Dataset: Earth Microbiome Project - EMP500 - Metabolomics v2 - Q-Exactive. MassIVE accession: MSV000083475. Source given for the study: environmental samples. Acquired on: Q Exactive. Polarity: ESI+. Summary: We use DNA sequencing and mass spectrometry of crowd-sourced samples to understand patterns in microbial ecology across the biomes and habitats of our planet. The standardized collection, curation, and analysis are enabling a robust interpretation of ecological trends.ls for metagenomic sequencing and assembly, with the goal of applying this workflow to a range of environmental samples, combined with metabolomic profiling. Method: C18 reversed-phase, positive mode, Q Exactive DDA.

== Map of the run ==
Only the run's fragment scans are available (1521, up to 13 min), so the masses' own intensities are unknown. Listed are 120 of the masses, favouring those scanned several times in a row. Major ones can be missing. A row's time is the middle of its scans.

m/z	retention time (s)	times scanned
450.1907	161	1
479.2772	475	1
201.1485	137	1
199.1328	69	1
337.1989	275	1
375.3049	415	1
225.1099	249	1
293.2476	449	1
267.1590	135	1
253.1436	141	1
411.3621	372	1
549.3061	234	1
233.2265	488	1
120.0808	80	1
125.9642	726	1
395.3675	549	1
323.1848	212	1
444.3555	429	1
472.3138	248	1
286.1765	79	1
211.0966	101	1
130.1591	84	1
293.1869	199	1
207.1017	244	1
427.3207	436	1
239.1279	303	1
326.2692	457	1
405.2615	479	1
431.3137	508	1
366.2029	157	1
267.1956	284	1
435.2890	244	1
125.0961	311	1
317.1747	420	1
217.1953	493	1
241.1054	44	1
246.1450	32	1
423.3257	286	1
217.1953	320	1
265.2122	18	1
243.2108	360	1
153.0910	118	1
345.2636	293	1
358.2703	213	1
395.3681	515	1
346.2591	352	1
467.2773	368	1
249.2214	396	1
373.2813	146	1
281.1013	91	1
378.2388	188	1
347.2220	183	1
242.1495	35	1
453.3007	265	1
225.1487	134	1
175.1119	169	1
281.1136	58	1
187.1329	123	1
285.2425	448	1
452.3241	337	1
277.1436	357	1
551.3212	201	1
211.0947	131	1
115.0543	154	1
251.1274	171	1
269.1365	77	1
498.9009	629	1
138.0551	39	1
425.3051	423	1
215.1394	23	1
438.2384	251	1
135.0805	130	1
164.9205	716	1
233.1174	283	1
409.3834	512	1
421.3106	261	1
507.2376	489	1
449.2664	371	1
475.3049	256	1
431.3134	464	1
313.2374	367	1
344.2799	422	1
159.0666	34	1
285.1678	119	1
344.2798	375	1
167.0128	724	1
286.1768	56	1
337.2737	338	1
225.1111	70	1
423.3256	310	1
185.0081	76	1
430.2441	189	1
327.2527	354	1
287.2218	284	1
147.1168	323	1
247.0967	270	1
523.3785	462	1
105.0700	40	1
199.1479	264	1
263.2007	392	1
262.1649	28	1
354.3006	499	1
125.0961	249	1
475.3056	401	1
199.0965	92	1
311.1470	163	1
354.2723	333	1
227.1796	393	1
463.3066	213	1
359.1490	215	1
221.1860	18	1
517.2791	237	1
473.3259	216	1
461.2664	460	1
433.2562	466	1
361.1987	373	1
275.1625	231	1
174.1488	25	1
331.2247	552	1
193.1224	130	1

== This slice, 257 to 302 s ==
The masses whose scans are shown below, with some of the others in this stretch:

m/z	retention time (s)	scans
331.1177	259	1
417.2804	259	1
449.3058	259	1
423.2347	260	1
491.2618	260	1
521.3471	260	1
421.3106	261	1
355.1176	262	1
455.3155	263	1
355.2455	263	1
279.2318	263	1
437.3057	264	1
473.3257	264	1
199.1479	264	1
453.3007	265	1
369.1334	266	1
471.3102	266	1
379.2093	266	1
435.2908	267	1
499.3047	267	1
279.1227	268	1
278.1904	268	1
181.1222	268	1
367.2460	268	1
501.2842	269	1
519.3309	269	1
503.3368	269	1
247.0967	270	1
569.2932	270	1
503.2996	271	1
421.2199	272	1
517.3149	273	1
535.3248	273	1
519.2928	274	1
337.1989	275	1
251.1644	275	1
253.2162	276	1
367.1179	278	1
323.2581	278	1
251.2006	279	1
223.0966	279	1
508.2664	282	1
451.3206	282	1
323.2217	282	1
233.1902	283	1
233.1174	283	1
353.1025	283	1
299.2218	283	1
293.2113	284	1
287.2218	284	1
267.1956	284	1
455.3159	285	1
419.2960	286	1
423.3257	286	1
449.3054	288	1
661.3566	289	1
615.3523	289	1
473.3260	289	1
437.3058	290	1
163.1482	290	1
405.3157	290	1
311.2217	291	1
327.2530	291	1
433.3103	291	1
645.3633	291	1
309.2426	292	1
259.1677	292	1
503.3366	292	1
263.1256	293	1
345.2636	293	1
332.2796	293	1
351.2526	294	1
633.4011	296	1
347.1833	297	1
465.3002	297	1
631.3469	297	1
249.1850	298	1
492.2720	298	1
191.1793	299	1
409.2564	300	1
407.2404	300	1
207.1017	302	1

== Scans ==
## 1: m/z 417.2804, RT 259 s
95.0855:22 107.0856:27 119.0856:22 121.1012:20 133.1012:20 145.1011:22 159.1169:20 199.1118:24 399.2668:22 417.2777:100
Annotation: Ion C29H37O2+; neutral C29H36O2, RDBE 12; structure open.
Annotated peaks:
- 95.0855 C7H11+
- 107.0856 C8H11+
- 119.0856 C9H11+
- 199.1118 C14H15O+
- 417.2777 precursor

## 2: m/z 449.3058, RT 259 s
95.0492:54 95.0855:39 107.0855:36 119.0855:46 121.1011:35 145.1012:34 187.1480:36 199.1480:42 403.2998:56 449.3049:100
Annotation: The ion is C30H41O3+. Estimated probability 1.00.
Annotated peaks:
- 95.0492 C6H7O+
- 95.0855 C7H11+
- 107.0855 C8H11+
- 119.0855 C9H11+
- 187.1480 C14H19+
- 199.1480 C15H19+
- 403.2998 C29H39O+ (CH2O2 lost)
- 449.3049 precursor

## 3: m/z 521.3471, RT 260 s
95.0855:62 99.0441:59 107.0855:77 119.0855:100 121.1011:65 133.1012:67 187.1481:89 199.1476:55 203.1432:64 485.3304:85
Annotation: Likely formula C30H48O7 ([M+H]+, ion C30H49O7+). Estimated probability 0.94. Class: Steroids and steroid derivatives.
Annotated peaks:
- 95.0855 C7H11+
- 99.0441 C5H7O2+
- 107.0855 C8H11+
- 119.0855 C9H11+
- 187.1481 C14H19+
- 199.1476 C15H19+
- 203.1432 C14H19O+
Candidates for C30H48O7 [M+H]+, with the chance of each:
- Platicodigenin, CC1(C)CCC2(C(=O)O)C(O)CC3(C)C(=CCC4C5(C)CC(O)C(O)C(CO)(CO)C5CCC43C)C2C1: 0.43
- CC1(C)CCC2(C(=O)O)CCC3(C)C(=CCC4C5(C)CC(O)C(O)C(CO)(CO)C5CCC43C)C2C1O: 0.07
- CC1CCC2(C(=O)O)CCC3(C)C(=CCC4C5(C)CC(O)C(O)(O)C(C)(CO)C5CCC43C)C2C1(C)O: 0.03
- CC1CCC23CCC4(C)C5(C)CCC6C(C)(CC(O)C(O)C6(CO)CO)C5CC(O)C4(OC2=O)C3C1C: 0.03
- other: 0.44

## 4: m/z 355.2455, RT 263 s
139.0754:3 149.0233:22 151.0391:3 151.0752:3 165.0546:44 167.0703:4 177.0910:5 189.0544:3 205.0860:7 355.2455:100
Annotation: Small ions: 139.0754 C8H11O2+. Candidate ion formulas, none certain: C18H36NaO5+, score 0.10. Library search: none.

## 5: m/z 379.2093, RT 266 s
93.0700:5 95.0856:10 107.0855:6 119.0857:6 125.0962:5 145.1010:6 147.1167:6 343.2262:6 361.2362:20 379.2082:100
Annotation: Tentative composition C19H32NaO6+. Another ion of the same compound would help confirm this. Estimated probability 0.86.
Annotated peaks:
- 93.0700 C7H9+
- 95.0856 C7H11+
- 107.0855 C8H11+
- 119.0857 C9H11+
- 125.0962 C8H13O+
- 379.2082 precursor

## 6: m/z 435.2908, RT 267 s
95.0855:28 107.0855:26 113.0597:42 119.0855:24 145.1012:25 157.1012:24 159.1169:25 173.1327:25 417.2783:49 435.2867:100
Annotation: Candidate ion formulas, none certain: C29H39O3+, score 0.79. If C29H39O3+: fragments: 417.2783 C29H37O2+, 157.1012 C12H13+, 119.0855 C9H11+, 113.0597 C6H9O2+, 107.0855 C8H11+, 95.0855 C7H11+. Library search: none. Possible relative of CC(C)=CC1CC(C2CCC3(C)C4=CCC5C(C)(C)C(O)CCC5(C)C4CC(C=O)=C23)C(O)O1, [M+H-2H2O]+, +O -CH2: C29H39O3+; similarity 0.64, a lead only.

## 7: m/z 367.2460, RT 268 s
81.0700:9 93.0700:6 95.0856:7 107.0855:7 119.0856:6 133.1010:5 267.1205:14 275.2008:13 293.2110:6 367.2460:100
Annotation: Tentative composition C19H36NaO5+. Another ion of the same compound would help confirm this. Estimated probability 0.67.
Annotated peaks:
- 81.0700 C6H9+
- 93.0700 C7H9+
- 95.0856 C7H11+
- 107.0855 C8H11+
- 119.0856 C9H11+
- 267.1205 C12H20NaO5+ (C7H16 lost)
- 275.2008 C18H27O2+
- 293.2110 C18H29O3+
- 367.2460 precursor

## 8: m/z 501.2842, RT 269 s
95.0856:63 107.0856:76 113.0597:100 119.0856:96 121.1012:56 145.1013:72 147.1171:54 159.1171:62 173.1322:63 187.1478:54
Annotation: Candidate ion formulas, none certain: C29H41O7+, score 0.70. If C29H41O7+: fragments: 187.1478 C14H19+, 119.0856 C9H11+, 113.0597 C6H9O2+, 107.0856 C8H11+, 95.0856 C7H11+. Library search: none.

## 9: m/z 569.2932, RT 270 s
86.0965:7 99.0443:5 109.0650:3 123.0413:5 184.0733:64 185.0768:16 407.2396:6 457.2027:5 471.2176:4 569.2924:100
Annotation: Small ions: 109.0650 C7H9O+, 99.0443 C5H7O2+, 86.0965 C5H12N+. No formula scored well. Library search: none.

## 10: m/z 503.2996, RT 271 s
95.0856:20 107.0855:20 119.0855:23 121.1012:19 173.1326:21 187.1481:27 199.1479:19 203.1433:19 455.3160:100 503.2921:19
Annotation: Tentative composition C29H43O7+. Another ion of the same compound would help confirm this. Estimated probability 0.88.
Annotated peaks:
- 95.0856 C7H11+
- 107.0855 C8H11+
- 119.0855 C9H11+
- 187.1481 C14H19+
- 199.1479 C15H19+
- 203.1433 C14H19O+

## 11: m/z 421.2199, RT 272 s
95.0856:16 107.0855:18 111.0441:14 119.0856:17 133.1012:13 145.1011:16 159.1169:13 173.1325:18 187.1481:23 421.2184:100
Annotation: Tentative composition C21H34NaO7+. Another ion of the same compound would help confirm this. Estimated probability 0.62.
Annotated peaks:
- 95.0856 C7H11+
- 107.0855 C8H11+
- 111.0441 C6H7O2+
- 119.0856 C9H11+
- 187.1481 C14H19+
- 421.2184 precursor

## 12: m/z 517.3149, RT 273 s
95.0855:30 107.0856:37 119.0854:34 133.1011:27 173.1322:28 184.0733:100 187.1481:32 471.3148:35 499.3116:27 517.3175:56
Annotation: Small ions: 119.0854 C9H11+, 107.0856 C8H11+, 95.0855 C7H11+. No formula scored well. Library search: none.

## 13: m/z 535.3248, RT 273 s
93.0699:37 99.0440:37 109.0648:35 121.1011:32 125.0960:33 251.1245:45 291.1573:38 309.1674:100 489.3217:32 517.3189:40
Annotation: Small ions: 125.0960 C8H13O+, 109.0648 C7H9O+, 99.0440 C5H7O2+, 93.0699 C7H9+. No formula scored well. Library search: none.

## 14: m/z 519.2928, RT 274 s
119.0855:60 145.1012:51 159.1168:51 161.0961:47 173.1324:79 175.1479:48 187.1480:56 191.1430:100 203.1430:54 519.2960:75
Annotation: Likely formula C27H44O8 ([M+Na]+, ion C27H44NaO8+). This scan alone may not settle the call. Estimated probability 0.71.
Annotated peaks:
- 119.0855 C9H11+
- 161.0961 C11H13O+
- 175.1479 C13H19+
- 187.1480 C14H19+
- 191.1430 C13H19O+
- 203.1430 C14H19O+
- 519.2960 precursor
Candidates for C27H44O8 [M+Na]+, with the chance of each:
- muristerone a, CC(C)CCC(O)C(C)(O)C1CCC2(O)C3=CC(=O)C4(O)CC(O)C(O)CC4(C)C3C(O)CC12C: 0.05
- CC(C)(O)CCC(O)C(C)(O)C1CCC2(O)C3=CC(=O)C4(O)CC(O)C(O)CC4(C)C3CCC12C: 0.04
- Turkesterone, CC(C)(O)CCC(O)C(C)(O)C1CCC2(O)C3=CC(=O)C4CC(O)C(O)CC4(C)C3C(O)CC12C: 0.04
- other: 0.87

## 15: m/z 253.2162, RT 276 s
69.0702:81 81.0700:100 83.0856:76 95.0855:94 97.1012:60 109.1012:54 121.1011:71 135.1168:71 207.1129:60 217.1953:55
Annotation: Neutral losses: 2 H2O to 217.1953. Small ions: 109.1012 C8H13+, 97.1012 C7H13+, 95.0855 C7H11+, 83.0856 C6H11+, 81.0700 C6H9+, 69.0702 C5H9+. No formula scored well. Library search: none.

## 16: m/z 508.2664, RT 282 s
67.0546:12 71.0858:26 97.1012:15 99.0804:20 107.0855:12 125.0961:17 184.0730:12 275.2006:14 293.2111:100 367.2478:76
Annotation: Neutral losses: C2H8NO4P to 367.2478. Small ions: 125.0961 C8H13O+, 107.0855 C8H11+, 99.0804 C6H11O+, 97.1012 C7H13+, 71.0858 C5H11+, 67.0546 C5H7+. Candidate ion formulas, none certain: C23H43NO9P+, score 0.12. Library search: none.

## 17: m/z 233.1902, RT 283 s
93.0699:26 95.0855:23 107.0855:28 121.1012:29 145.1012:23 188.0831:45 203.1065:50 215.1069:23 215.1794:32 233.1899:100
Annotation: The ion is C16H25O+. Estimated probability 0.91.
Annotated peaks:
- 93.0699 C7H9+ (C9H16O lost)
- 95.0855 C7H11+ (C9H14O lost)
- 107.0855 C8H11+ (C8H14O lost)
- 215.1794 C16H23+ (H2O lost)
- 233.1899 precursor

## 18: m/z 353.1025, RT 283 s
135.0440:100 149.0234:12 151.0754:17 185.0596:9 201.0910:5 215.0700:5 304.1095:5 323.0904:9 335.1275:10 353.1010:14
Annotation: Reads as calcium adduct ion (CaC17H22O4Na+). Estimated probability 0.61.

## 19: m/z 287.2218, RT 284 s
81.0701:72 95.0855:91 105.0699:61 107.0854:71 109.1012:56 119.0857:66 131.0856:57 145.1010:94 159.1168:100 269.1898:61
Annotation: The ion is C16H31O4+. Another ion of the same compound would help confirm this. Estimated probability 0.91.
Annotated peaks:
- 81.0701 C6H9+
- 95.0855 C7H11+ (C9H20O4 lost)
- 105.0699 C8H9+
- 107.0854 C8H11+
- 109.1012 C8H13+ (C8H18O4 lost)
- 119.0857 C9H11+

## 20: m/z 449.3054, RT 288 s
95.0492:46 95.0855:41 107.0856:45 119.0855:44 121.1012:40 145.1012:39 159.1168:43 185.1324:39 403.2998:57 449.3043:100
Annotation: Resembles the [M+H-H2O]+ spectrum of enoxolone (CC1(C(=O)O)CCC2(C)CCC3(C)C(=CC(=O)C4C5(C)CCC(O)C(C)(C)C5CCC43C)C2C1, m/z 453.3363); the precursor differs by -H4. That gives C30H41O3+. Treat the relationship as a lead only.
Annotated peaks:
- 95.0492 C6H7O+
- 95.0855 C7H11+
- 107.0856 C8H11+
- 119.0855 C9H11+
- 185.1324 C14H17+
- 403.2998 C29H39O+ (CH2O2 lost)
- 449.3043 precursor

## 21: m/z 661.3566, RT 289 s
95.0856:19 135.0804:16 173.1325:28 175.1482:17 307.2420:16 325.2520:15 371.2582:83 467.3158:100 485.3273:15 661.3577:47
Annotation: Best formula C36H52O11 as [M+H]+; not identified further.
Annotated peaks:
- 95.0856 C7H11+
- 135.0804 C9H11O+
- 175.1482 C13H19+
- 307.2420 C23H31+
- 325.2520 C23H33O+
- 371.2582 C24H35O3+
- 467.3158 C30H43O4+ (C6H10O7 lost)
- 485.3273 C30H45O5+ (C6H8O6 lost)
- 661.3577 precursor

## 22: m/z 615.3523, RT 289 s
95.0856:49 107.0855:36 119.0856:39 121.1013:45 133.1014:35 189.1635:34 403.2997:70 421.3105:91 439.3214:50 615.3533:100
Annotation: Tentative composition C35H51O9+. Estimated probability 0.55.
Annotated peaks:
- 95.0856 C7H11+
- 107.0855 C8H11+
- 119.0856 C9H11+
- 189.1635 C14H21+
- 403.2997 C29H39O+
- 421.3105 C29H41O2+ (C6H10O7 lost)
- 439.3214 C29H43O3+ (C6H8O6 lost)
- 615.3533 precursor

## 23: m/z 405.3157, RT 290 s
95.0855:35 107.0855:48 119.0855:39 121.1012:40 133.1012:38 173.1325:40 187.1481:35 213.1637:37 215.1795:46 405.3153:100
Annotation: The ion is C29H41O+. Estimated probability 0.93.
Annotated peaks:
- 95.0855 C7H11+
- 107.0855 C8H11+
- 119.0855 C9H11+
- 187.1481 C14H19+
- 213.1637 C16H21+ (C13H20O lost)
- 215.1795 C16H23+ (C13H18O lost)
- 405.3153 precursor

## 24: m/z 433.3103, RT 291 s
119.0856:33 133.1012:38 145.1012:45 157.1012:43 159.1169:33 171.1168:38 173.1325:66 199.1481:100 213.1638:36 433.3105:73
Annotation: The ion is C30H41O2+. Estimated probability 1.00.
Annotated peaks:
- 119.0856 C9H11+
- 157.1012 C12H13+
- 171.1168 C13H15+
- 199.1481 C15H19+
- 213.1638 C16H21+
- 433.3105 precursor

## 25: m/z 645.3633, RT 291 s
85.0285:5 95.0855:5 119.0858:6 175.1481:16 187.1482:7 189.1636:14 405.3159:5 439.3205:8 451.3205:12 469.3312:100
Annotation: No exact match. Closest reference: 3-O-Galloylarjungenin, CC1(C)CCC2(C(=O)O)CCC3(C)C(=CCC4C5(C)CC(O)C(OC(=O)c6cc(O)c(O)c(O)c6)C(C)(CO)C5CCC43C)C2C1O ([M+H]+ 657.3633), shifted by -12.0000 (-C). Likely C36H52O10, observed as [M+H]+. The link is tentative.
Annotated peaks:
- 95.0855 C7H11+
- 119.0858 C9H11+
- 175.1481 C13H19+
- 187.1482 C14H19+
- 189.1636 C14H21+
- 405.3159 C29H41O+
- 439.3205 C29H43O3+
- 451.3205 C30H43O3+ (C6H10O7 lost)
- 469.3312 C30H45O4+ (C6H8O6 lost)

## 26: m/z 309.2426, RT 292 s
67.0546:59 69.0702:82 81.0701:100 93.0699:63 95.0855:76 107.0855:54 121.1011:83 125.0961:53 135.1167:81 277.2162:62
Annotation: Tentatively the lipid FA 18:3;O methyl ester (C19H32O3, [M+H]+). Estimated probability 0.62.
Annotated peaks:
- 67.0546 C5H7+
- 69.0702 C5H9+
- 81.0701 C6H9+
- 93.0699 C7H9+
- 95.0855 C7H11+
- 107.0855 C8H11+
- 125.0961 C8H13O+ (C11H20O2 lost)
- 277.2162 C18H29O2+ (CH4O lost)

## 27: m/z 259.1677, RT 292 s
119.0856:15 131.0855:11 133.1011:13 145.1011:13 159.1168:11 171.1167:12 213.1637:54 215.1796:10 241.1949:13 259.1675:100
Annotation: Small ions: 171.1167 C13H15+, 119.0856 C9H11+. No formula scored well. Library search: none.

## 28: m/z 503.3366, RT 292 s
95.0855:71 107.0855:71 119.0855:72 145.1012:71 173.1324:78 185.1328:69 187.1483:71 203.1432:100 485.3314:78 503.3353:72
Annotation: Likely formula C30H46O6 ([M+H]+, ion C30H47O6+). Estimated probability 0.80.
Annotated peaks:
- 95.0855 C7H11+
- 107.0855 C8H11+
- 119.0855 C9H11+
- 185.1328 C14H17+
- 187.1483 C14H19+
- 203.1432 C14H19O+
- 503.3353 precursor

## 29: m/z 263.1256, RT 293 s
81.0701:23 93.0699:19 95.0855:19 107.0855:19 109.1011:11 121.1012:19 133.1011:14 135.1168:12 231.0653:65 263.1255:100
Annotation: Likely formula C13H20O4 ([M+Na]+, ion C13H20NaO4+). Estimated probability 0.87.
Annotated peaks:
- 81.0701 C6H9+ (C7H11NaO4 lost)
- 93.0699 C7H9+ (C6H11NaO4 lost)
- 95.0855 C7H11+ (C6H9NaO4 lost)
- 107.0855 C8H11+ (C5H9NaO4 lost)
- 109.1011 C8H13+ (C5H7NaO4 lost)
- 263.1255 precursor

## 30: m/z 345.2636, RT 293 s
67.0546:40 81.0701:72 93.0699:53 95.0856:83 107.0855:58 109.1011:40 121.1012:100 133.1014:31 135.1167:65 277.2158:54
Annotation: Tentatively the lipid FA 18:1;O3 methyl ester (C19H36O5, [M+H]+). Estimated probability 0.52.
Annotated peaks:
- 67.0546 C5H7+
- 81.0701 C6H9+
- 93.0699 C7H9+
- 95.0856 C7H11+
- 107.0855 C8H11+
- 109.1011 C8H13+
- 277.2158 C18H29O2+

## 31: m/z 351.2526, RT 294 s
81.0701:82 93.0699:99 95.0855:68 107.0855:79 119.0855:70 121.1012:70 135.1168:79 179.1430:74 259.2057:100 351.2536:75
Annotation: Likely formula C21H34O4 ([M+H]+, ion C21H35O4+). Estimated probability 0.92.
Annotated peaks:
- 81.0701 C6H9+
- 93.0699 C7H9+
- 95.0855 C7H11+
- 107.0855 C8H11+
- 119.0855 C9H11+
- 179.1430 C12H19O+ (C9H16O3 lost)
- 259.2057 C18H27O+ (C3H8O3 lost)
- 351.2536 precursor

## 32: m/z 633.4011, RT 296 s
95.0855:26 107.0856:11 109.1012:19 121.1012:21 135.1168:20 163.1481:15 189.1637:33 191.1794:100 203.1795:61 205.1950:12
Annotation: Tentatively Calenduloside E, CC1(C)CCC2(C(=O)O)CCC3(C)C(=CCC4C5(C)CCC(OC6OC(C(=O)O)C(O)C(O)C6O)C(C)(C)C5CCC43C)C2C1 or a related isomer (C36H56O9, [M+H]+). Estimated probability 0.59.
Annotated peaks:
- 95.0855 C7H11+
- 107.0856 C8H11+
- 109.1012 C8H13+
- 163.1481 C12H19+
- 189.1637 C14H21+
- 191.1794 C14H23+
- 203.1795 C15H23+
- 205.1950 C15H25+

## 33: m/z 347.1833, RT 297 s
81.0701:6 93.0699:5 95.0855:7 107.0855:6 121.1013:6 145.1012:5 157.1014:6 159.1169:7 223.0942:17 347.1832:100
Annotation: The ion is C18H28NaO5+. Another ion of the same compound would help confirm this. Estimated probability 0.98.
Annotated peaks:
- 81.0701 C6H9+
- 93.0699 C7H9+
- 95.0855 C7H11+
- 107.0855 C8H11+
- 157.1014 C12H13+
- 223.0942 C10H16NaO4+ (C8H12O lost)
- 347.1832 precursor

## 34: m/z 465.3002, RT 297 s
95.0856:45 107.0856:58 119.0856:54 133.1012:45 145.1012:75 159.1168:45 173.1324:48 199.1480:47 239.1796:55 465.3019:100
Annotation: The ion is C30H41O4+. Estimated probability 0.98.
Annotated peaks:
- 95.0856 C7H11+
- 107.0856 C8H11+
- 119.0856 C9H11+
- 199.1480 C15H19+
- 239.1796 C18H23+
- 465.3019 precursor

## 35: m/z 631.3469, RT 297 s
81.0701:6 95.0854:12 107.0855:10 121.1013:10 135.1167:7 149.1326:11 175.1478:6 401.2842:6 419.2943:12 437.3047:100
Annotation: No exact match. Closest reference: Monoglucuronylglycyrrhetinic acid, CC1(C(=O)O)CCC2(C)CCC3(C)C(=CC(=O)C4C5(C)CCC(OC6OC(C(=O)O)C(O)C(O)C6O)C(C)(C)C5CCC43C)C2C1 ([M+H]+ 647.3790), shifted by -16.0313 (-CH4). Likely C35H50O10, observed as [M+H]+. The scaffold is a hypothesis.
Annotated peaks:
- 81.0701 C6H9+
- 95.0854 C7H11+
- 107.0855 C8H11+
- 149.1326 C11H17+
- 175.1478 C13H19+
- 419.2943 C29H39O2+
- 437.3047 C29H41O3+ (C6H10O7 lost)

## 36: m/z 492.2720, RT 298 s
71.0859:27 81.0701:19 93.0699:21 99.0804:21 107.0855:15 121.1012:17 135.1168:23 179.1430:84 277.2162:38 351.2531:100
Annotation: Tentative composition C23H43NO8P+. Estimated probability 0.78. Class: Glycerophospholipids.
Annotated peaks:
- 71.0859 C5H11+
- 81.0701 C6H9+
- 93.0699 C7H9+
- 99.0804 C6H11O+
- 107.0855 C8H11+
- 179.1430 C12H19O+
- 277.2162 C18H29O2+
- 351.2531 C21H35O4+ (C2H8NO4P lost)

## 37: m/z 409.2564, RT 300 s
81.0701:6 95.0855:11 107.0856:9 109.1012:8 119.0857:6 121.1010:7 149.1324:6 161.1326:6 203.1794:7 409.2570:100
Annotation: Tentative composition C21H38NaO6+. Another ion of the same compound would help confirm this. Estimated probability 0.84.
Annotated peaks:
- 81.0701 C6H9+
- 95.0855 C7H11+
- 107.0856 C8H11+
- 109.1012 C8H13+
- 119.0857 C9H11+
- 149.1324 C11H17+
- 203.1794 C15H23+
- 409.2570 precursor

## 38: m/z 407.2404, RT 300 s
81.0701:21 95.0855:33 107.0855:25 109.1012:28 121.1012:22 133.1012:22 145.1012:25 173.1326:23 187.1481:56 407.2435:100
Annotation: Small ions: 109.1012 C8H13+, 107.0855 C8H11+, 95.0855 C7H11+, 81.0701 C6H9+. Candidate ion formulas, none certain: C27H35OS+, score 0.21; C21H36NaO6+, score 0.17. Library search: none.

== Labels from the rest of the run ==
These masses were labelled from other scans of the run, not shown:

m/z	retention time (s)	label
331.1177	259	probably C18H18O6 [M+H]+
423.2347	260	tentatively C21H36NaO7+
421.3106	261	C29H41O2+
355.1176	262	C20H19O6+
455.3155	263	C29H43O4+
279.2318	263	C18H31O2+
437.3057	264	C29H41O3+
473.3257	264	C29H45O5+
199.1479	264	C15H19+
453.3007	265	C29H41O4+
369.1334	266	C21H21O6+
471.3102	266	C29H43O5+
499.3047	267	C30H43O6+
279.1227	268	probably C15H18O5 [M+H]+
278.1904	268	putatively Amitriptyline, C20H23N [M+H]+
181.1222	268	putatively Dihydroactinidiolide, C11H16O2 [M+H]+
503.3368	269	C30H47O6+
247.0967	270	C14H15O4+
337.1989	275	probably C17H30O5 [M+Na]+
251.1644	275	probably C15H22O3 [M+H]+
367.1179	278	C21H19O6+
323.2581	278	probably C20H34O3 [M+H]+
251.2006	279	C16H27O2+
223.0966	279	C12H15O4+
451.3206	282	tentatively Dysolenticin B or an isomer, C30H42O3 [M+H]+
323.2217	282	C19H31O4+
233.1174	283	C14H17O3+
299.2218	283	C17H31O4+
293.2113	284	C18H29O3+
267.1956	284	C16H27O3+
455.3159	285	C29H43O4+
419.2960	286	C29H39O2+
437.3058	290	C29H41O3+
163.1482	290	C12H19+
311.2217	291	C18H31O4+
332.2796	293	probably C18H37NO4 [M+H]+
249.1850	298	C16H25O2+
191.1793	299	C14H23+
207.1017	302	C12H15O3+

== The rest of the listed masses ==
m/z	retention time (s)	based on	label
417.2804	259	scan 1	C29H37O2+
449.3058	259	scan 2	C30H41O3+
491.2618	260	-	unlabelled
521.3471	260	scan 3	probably C30H48O7 [M+H]+
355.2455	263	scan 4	unlabelled
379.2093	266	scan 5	tentatively C19H32NaO6+
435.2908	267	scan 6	unlabelled
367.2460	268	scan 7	tentatively C19H36NaO5+
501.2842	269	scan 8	unlabelled
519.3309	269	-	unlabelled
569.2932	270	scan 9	unlabelled
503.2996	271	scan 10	tentatively C29H43O7+
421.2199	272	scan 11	tentatively C21H34NaO7+
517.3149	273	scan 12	unlabelled
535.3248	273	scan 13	unlabelled
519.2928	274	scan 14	probably C27H44O8 [M+Na]+
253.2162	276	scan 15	unlabelled
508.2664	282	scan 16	unlabelled
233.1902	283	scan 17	C16H25O+
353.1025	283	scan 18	probably a calcium adduct ion
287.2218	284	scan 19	probably C16H31O4+
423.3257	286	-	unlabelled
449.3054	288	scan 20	C30H41O3+
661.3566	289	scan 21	probably C36H52O11 [M+H]+
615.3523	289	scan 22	tentatively C35H51O9+
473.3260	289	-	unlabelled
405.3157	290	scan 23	C29H41O+
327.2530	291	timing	probably [M+H-H2O]+ of the molecule that gives 345.2636 (tentatively FA 18:1;O3 methyl ester)
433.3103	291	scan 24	C30H41O2+
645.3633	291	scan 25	probably C36H52O10 [M+H]+
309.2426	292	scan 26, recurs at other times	tentatively FA 18:3;O methyl ester, C19H32O3 [M+H]+ (perhaps background, or a peak's tail)
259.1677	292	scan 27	unlabelled
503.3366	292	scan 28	probably C30H46O6 [M+H]+
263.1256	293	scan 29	probably C13H20O4 [M+Na]+
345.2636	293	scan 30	tentatively FA 18:1;O3 methyl ester, C19H36O5 [M+H]+
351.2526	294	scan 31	probably C21H34O4 [M+H]+
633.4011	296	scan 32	tentatively Calenduloside E or an isomer, C36H56O9 [M+H]+
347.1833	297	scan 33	probably C18H28NaO5+
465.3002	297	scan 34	C30H41O4+
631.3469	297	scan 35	probably C35H50O10 [M+H]+
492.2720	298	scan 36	tentatively C23H43NO8P+
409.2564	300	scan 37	tentatively C21H38NaO6+
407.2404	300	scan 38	unlabelled

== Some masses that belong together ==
- At 293 s, 2 masses probably come from one molecule, tentatively FA 18:1;O3 methyl ester (C19H36O5): 345.2636 [M+H]+ and 327.2530 [M+H-H2O]+.